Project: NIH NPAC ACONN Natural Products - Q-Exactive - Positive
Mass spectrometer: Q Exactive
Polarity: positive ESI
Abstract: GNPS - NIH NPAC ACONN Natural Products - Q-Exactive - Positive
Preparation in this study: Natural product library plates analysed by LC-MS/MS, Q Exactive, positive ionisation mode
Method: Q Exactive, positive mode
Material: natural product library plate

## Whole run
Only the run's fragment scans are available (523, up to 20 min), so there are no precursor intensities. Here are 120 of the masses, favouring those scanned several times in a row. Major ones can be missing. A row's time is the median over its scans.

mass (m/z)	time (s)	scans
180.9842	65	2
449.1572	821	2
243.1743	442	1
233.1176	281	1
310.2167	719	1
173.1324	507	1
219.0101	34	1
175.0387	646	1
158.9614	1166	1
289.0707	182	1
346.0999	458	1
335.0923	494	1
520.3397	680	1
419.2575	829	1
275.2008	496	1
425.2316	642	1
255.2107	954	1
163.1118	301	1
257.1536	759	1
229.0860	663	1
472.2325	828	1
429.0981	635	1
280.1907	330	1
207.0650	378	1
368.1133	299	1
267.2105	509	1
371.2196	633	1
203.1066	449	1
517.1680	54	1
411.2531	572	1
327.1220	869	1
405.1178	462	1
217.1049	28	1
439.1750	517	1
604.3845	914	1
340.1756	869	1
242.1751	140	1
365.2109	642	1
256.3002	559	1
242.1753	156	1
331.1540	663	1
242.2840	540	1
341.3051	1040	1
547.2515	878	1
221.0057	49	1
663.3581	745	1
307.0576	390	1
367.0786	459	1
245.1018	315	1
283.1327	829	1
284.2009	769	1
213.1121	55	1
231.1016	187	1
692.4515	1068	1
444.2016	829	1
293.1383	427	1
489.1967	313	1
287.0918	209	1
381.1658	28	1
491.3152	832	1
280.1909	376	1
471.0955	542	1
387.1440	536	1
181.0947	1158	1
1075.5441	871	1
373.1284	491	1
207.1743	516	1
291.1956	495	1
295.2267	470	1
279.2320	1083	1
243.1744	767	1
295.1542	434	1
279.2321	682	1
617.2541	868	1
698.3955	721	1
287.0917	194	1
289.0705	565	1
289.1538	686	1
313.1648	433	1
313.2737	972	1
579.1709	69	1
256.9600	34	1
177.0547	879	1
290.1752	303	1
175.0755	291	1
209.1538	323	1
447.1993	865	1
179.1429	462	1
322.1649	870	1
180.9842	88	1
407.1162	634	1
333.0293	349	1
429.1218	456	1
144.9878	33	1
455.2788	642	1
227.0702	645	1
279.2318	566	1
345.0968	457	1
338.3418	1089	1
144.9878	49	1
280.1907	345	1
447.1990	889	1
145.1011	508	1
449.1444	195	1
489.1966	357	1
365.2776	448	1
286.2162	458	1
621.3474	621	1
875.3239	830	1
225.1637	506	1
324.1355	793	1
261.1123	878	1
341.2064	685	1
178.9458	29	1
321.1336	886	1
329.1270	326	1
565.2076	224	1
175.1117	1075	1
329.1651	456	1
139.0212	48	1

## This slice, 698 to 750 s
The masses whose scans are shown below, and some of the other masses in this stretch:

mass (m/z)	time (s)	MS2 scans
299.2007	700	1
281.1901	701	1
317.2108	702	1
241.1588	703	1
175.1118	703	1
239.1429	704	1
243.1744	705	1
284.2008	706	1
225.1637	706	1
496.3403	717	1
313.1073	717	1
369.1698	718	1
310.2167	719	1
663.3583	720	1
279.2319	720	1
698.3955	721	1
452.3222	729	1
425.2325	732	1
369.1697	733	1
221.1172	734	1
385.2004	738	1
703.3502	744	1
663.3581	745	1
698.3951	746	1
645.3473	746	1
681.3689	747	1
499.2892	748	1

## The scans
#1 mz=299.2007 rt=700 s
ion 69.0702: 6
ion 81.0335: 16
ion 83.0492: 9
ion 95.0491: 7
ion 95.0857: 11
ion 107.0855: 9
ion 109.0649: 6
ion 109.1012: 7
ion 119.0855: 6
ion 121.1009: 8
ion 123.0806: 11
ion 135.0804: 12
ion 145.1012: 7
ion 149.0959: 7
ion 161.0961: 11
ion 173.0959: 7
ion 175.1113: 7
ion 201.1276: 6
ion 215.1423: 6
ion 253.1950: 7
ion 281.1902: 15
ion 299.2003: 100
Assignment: Fragments: 281.1902 C20H25O+, 81.0335 C5H5O+. Ion formula C20H27O2+; adduct and structure open. (p = 1.00)

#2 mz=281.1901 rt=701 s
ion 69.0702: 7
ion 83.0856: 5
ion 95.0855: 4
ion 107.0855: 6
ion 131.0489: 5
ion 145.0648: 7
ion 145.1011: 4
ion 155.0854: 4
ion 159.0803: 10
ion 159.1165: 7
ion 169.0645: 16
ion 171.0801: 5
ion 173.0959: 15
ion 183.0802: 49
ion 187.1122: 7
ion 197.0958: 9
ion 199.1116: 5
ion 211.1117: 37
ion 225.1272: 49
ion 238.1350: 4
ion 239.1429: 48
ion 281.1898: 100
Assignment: Ion formula C20H25O+; adduct and structure open. (p = 0.99)

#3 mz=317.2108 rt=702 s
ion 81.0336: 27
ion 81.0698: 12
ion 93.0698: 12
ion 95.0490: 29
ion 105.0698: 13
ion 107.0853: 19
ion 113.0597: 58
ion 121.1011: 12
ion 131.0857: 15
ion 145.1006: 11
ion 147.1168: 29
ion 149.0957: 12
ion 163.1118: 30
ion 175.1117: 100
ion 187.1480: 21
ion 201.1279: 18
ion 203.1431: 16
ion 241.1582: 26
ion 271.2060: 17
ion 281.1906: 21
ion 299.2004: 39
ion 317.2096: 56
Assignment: Fragment formulas: 175.1117 C12H15O+, 113.0597 C6H9O2+. Ion formula C20H29O3+; adduct and structure open. (p = 0.99)

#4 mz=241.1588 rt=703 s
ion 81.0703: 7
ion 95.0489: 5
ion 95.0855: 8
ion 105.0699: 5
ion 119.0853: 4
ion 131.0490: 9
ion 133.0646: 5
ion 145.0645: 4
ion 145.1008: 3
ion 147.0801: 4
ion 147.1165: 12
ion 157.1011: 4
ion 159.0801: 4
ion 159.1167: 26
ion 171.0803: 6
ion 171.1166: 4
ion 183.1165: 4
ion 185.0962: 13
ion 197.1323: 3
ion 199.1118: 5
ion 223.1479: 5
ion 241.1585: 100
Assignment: Ion formula C17H21O+; adduct and structure open. (p = 0.98)

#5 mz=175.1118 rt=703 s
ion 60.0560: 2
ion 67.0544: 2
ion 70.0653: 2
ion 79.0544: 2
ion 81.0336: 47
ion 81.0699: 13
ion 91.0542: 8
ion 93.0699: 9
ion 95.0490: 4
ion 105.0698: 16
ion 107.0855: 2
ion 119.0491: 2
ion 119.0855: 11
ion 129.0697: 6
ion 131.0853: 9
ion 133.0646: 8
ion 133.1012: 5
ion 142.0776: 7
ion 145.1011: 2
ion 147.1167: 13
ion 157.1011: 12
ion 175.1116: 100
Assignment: Ion formula C12H15O+; adduct and structure open. (p = 1.00)

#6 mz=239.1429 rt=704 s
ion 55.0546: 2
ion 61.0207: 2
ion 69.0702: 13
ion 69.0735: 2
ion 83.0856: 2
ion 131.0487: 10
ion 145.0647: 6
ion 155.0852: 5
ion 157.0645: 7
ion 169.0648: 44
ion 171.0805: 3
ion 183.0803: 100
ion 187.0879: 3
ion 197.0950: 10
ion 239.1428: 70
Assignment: Fragment formulas: 183.0803 C13H11O+, 169.0648 C12H9O+, 69.0702 C5H9+. Ion formula C17H19O+; adduct and structure open. (p = 0.99)

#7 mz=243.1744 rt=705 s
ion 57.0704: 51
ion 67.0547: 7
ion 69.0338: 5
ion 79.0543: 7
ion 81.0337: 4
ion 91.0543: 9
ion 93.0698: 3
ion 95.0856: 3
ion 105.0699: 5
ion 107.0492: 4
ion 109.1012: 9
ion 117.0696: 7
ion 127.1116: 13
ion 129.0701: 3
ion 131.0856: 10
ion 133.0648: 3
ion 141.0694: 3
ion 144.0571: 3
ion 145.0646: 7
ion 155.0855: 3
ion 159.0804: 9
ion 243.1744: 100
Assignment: Ion formula C17H23O+; adduct and structure open. (p = 1.00)

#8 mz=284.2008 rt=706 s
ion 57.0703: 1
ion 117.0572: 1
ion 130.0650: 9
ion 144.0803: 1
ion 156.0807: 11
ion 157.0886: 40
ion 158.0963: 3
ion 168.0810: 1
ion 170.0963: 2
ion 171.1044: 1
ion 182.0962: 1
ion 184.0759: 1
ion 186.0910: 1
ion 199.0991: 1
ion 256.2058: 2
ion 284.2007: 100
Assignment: Likely formula C19H25NO ([M+H]+, ion C19H26NO+). (p = 0.93)

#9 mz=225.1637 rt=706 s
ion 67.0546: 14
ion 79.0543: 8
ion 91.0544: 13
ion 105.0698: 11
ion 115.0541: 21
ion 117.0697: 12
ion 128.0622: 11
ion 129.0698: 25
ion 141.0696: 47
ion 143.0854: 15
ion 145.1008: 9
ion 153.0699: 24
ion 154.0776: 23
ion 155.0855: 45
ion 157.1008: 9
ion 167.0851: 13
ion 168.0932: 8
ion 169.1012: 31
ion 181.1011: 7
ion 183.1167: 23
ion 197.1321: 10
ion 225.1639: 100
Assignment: Ion formula C17H21+; adduct and structure open. (p = 1.00)

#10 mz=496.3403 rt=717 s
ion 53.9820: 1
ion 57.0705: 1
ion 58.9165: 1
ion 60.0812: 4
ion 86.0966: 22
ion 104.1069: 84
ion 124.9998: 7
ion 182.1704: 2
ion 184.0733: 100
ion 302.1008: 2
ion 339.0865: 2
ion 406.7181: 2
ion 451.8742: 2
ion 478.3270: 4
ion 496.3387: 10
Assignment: Fragments are those of a lysophosphatidylcholine. Mass fits LPC 16:0, C24H50NO7P, as [M+H]+.

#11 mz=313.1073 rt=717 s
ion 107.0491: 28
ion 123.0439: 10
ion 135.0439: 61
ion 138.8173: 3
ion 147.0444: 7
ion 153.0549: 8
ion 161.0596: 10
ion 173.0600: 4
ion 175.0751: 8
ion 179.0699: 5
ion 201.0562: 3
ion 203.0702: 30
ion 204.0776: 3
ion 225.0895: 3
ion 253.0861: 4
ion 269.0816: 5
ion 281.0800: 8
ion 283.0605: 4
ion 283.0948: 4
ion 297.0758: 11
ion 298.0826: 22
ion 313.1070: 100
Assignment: Ion formula C18H17O5+; adduct and structure open. (p = 0.95)

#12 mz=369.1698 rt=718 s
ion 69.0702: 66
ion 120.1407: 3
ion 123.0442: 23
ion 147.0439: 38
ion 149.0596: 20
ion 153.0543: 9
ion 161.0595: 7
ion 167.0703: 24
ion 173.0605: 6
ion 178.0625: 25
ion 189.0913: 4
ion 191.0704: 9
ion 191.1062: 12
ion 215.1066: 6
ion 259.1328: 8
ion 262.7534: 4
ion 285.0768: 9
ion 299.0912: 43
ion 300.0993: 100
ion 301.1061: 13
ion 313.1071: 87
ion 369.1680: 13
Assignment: Ion formula C22H25O5+; adduct and structure open. (p = 0.96)

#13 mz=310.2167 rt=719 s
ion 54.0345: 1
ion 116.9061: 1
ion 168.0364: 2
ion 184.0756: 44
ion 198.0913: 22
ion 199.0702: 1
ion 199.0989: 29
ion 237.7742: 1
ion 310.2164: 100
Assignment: Formula only (level 4): C21H27NO, [M+H]+.

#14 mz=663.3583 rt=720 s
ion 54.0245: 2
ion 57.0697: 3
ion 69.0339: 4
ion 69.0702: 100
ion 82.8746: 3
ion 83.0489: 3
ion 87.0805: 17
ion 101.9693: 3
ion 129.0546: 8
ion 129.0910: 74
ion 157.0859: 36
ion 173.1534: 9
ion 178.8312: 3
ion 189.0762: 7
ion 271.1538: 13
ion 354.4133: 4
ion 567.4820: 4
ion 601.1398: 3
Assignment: Ion formula C32H55O14+; adduct and structure open. (p = 0.98). Class: Peptidomimetics.
Structure candidates for C32H56O15 [M+H-H2O]+, most likely first: 0.26 CCC(C)C(OC(C)=O)C(=O)OC(C(=O)OC(C(=O)OC(C(=O)OCC(O)C(O)C(O)C(O)CO)C(C)CC)C(C)CC)C(C)CC | 0.74 something else

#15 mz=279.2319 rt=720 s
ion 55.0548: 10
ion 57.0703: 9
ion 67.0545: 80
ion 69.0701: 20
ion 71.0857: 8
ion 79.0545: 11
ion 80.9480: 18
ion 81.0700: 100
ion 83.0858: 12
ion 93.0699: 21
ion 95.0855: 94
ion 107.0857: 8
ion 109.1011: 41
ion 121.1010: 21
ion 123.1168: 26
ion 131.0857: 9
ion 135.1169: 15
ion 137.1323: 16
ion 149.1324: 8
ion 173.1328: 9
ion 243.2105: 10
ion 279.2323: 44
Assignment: Ion formula C18H31O2+; adduct and structure open. (p = 1.00) Class: Fatty Acyls.

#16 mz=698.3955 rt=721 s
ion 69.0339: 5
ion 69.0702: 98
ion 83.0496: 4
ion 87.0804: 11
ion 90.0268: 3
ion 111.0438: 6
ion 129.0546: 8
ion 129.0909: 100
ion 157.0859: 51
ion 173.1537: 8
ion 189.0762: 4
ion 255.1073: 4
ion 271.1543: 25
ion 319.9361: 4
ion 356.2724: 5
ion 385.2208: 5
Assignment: Level 2: C32H56O15 | [M+NH4]+ | CCC(C)C(OC(C)=O)C(=O)OC(C(=O)OC(C(=O)OC(C(=O)OCC(O)C(O)C(O)C(O)CO)C(C)CC)C(C)CC)C(C)CC

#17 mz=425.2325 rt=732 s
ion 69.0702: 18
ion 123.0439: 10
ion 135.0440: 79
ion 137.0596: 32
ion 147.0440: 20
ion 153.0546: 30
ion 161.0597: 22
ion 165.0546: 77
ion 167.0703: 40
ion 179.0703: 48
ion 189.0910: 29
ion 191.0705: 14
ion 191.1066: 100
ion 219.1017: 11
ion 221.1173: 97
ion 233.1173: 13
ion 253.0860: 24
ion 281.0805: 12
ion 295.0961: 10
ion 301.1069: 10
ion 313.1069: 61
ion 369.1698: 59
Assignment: Licoricidin, C26H32O5, [M+H]+, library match (level 2). SMILES COc1c(CC=C(C)C)c(O)cc2c1CC(c1ccc(O)c(CC=C(C)C)c1O)CO2

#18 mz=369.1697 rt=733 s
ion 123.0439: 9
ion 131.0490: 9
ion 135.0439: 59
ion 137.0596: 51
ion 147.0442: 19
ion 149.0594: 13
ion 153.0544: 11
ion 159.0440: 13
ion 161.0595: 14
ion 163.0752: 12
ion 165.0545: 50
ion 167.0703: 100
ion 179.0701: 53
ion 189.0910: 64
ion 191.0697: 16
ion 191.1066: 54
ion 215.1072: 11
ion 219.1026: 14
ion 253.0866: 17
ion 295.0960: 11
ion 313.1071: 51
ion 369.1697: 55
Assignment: Assigned product ions: 191.1066 C12H15O2+, 189.0910 C12H13O2+, 167.0703 C9H11O3+, 135.0439 C8H7O2+. Level 3: related to the [M+H]+ ion of Licoricidin, COc1c(CC=C(C)C)c(O)cc2c1CC(c1ccc(O)c(CC=C(C)C)c1O)CO2, with -C4H8 (-56.0626 Da). 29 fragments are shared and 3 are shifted. Ion C22H25O5+, neutral C22H24O5. The formula is firmer than the structure.

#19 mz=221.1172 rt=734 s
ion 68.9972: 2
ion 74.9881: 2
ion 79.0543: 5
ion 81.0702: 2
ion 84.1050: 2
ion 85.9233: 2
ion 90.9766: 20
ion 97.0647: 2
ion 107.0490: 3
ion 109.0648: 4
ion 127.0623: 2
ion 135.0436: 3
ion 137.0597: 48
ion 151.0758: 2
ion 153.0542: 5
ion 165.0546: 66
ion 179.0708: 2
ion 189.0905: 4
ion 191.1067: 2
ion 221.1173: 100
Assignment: Assigned product ions: 189.0905 C12H13O2+, 165.0546 C9H9O3+, 153.0542 C8H9O3+, 137.0597 C8H9O2+, 109.0648 C7H9O+, 79.0543 C6H7+. Likely formula C13H16O3 ([M+H]+, ion C13H17O3+). (p = 0.79).
Structure candidates for C13H16O3 [M+H]+, most likely first: 0.06 7-methoxy-2,2-dimethyl-3,4-dihydrochromene-6-carbaldehyde, COc1cc2c(cc1C=O)CCC(C)(C)O2 | 0.05 8-methoxy-2,2-dimethyl-3,4-dihydrochromene-6-carbaldehyde, COc1cc(C=O)cc2c1OC(C)(C)CC2 | 0.89 something else

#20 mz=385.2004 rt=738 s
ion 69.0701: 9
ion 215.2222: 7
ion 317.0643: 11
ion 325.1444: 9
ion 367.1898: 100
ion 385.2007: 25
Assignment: Tentative composition C23H29O5+. (p = 0.84)

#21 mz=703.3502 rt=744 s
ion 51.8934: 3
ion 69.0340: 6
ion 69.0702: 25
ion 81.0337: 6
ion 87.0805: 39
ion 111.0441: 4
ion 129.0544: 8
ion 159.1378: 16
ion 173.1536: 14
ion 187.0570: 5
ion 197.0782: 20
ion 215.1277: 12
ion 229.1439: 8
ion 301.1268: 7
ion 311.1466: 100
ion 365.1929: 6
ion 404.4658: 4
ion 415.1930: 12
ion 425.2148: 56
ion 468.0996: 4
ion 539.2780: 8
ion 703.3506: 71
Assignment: C32H56O15, [M+Na]+: CCC(C)C(OC(C)=O)C(=O)OC(C(=O)OC(C(=O)OC(C(=O)OCC(O)C(O)C(O)C(O)CO)C(C)CC)C(C)CC)C(C)CC or an isomer (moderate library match). Belongs to Peptidomimetics.

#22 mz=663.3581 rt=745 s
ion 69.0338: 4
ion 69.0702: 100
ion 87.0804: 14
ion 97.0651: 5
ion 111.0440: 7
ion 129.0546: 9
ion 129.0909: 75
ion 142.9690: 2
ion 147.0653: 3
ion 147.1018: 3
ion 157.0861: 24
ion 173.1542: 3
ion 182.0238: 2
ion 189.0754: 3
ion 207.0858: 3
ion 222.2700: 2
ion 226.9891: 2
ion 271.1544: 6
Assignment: Assigned ions: 157.0861 C8H13O3+, 129.0909 C7H13O2+, 69.0702 C5H9+. Ion formula C32H55O14+; adduct and structure open. (p = 0.98) Class: Peptidomimetics.

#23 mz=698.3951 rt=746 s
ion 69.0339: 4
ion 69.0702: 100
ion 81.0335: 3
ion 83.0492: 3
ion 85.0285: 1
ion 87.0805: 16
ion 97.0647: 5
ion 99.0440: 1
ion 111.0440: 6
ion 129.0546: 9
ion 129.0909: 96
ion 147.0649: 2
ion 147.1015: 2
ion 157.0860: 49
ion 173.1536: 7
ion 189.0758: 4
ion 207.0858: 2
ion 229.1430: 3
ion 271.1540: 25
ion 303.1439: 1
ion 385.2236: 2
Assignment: Comes out with scan 21, and together they fit one molecule, C32H56O15, as [M+Na]+ there and [M+NH4]+ here. Fragment formulas: 129.0909 C7H13O2+, 69.0702 C5H9+. [M+NH4]+ of C32H56O15; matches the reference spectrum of C(=O)(OC(C(=O)OC(C(=O)OC(C(=O)OCC(O)C(O)C(O)C(O)CO)C(C)CC)C(C)CC)C(C)CC)C(OC(C)=O)C(C)CC. No standard was run, so an isomer is possible. (Organic acids and derivatives > Peptidomimetics)

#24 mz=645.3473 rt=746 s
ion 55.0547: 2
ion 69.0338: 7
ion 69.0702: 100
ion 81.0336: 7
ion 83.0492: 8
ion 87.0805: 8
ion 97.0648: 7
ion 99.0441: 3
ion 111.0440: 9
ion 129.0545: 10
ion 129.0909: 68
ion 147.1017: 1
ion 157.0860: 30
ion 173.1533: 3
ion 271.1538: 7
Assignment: Elutes with scan 23, and together they fit one molecule, C32H56O15, as [M+NH4]+ there and [M+H-2H2O]+ here. That would make the ion C32H53O13+.

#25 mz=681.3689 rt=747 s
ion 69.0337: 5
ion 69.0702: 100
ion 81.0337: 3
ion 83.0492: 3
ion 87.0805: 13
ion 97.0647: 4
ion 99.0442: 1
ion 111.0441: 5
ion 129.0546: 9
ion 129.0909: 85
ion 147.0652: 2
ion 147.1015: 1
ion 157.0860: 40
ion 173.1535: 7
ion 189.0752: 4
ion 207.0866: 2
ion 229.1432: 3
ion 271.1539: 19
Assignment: Appears at about the same time as scan 23, and the two masses fit one molecule, C32H56O15, as [M+NH4]+ there and [M+H]+ here. Fragments: 271.1539 C14H23O5+, 157.0860 C8H13O3+, 129.0909 C7H13O2+, 129.0546 C6H9O3+, 87.0805 C5H11O+, 69.0702 C5H9+. Level 2: C32H56O15 | [M+H]+ | CCC(C)C(OC(C)=O)C(=O)OC(C(=O)OC(C(=O)OC(C(=O)OCC(O)C(O)C(O)C(O)CO)C(C)CC)C(C)CC)C(C)CC

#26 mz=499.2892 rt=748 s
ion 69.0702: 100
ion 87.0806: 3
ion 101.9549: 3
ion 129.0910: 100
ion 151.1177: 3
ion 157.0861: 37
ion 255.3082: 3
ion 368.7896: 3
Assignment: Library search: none. Tentative formulas, best first: C26H43O9+ 0.37. Low-mass fragments fit 157.0861 C8H13O3+, 129.0910 C7H13O2+, 69.0702 C5H9+.

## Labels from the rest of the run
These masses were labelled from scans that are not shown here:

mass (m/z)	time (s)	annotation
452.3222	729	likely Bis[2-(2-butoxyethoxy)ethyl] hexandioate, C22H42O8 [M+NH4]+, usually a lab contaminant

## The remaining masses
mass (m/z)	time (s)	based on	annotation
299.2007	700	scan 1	C20H27O2+
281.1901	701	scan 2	C20H25O+
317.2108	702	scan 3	C20H29O3+
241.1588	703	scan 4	C17H21O+
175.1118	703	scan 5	C12H15O+
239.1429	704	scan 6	C17H19O+
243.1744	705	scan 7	C17H23O+
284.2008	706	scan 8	probably C19H25NO [M+H]+
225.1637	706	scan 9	C17H21+
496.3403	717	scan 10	LPC 16:0, C24H50NO7P [M+H]+
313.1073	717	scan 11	C18H17O5+
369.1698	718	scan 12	C22H25O5+
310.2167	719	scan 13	probably C21H27NO [M+H]+
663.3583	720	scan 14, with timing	probably [M+H-H2O]+ of the molecule that gives 698.3955 (C32H56O15)
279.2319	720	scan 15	C18H31O2+
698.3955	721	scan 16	putatively CCC(C)C(OC(C)=O)C(=O)OC(C(=O)OC(C(=O)OC(C(=O)OCC(O)C(O)C(O)C(O)CO)C(C)CC)C(C)CC)C(C)CC, C32H56O15 [M+NH4]+
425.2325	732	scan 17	putatively Licoricidin, C26H32O5 [M+H]+
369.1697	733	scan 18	probably C22H24O5 [M+H]+
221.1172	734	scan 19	probably C13H16O3 [M+H]+
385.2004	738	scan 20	tentatively C23H29O5+
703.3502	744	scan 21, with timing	probably [M+Na]+ of the molecule that gives 681.3689 (C32H56O15)
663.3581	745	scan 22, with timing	probably [M+H-H2O]+ of the molecule that gives 681.3689 (C32H56O15)
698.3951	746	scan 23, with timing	probably [M+NH4]+ of the molecule that gives 681.3689 (C32H56O15)
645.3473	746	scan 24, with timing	probably [M+H-2H2O]+ of the molecule that gives 681.3689 (C32H56O15)
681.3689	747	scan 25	putatively CCC(C)C(OC(C)=O)C(=O)OC(C(=O)OC(C(=O)OC(C(=O)OCC(O)C(O)C(O)C(O)CO)C(C)CC)C(C)CC)C(C)CC, C32H56O15 [M+H]+
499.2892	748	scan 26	not assigned

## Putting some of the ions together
- At 721 s, 2 masses probably come from one molecule, putatively CCC(C)C(OC(C)=O)C(=O)OC(C(=O)OC(C(=O)OC(C(=O)OCC(O)C(O)C(O)C(O)CO)C(C)CC)C(C)CC)C(C)CC (C32H56O15): 698.3955 [M+NH4]+ and 663.3583 [M+H-H2O]+.
- At 747 s, 5 masses probably come from one molecule, putatively CCC(C)C(OC(C)=O)C(=O)OC(C(=O)OC(C(=O)OC(C(=O)OCC(O)C(O)C(O)C(O)CO)C(C)CC)C(C)CC)C(C)CC (C32H56O15): 681.3689 [M+H]+, 703.3502 [M+Na]+, 698.3951 [M+NH4]+, 663.3581 [M+H-H2O]+ and 645.3473 [M+H-2H2O]+.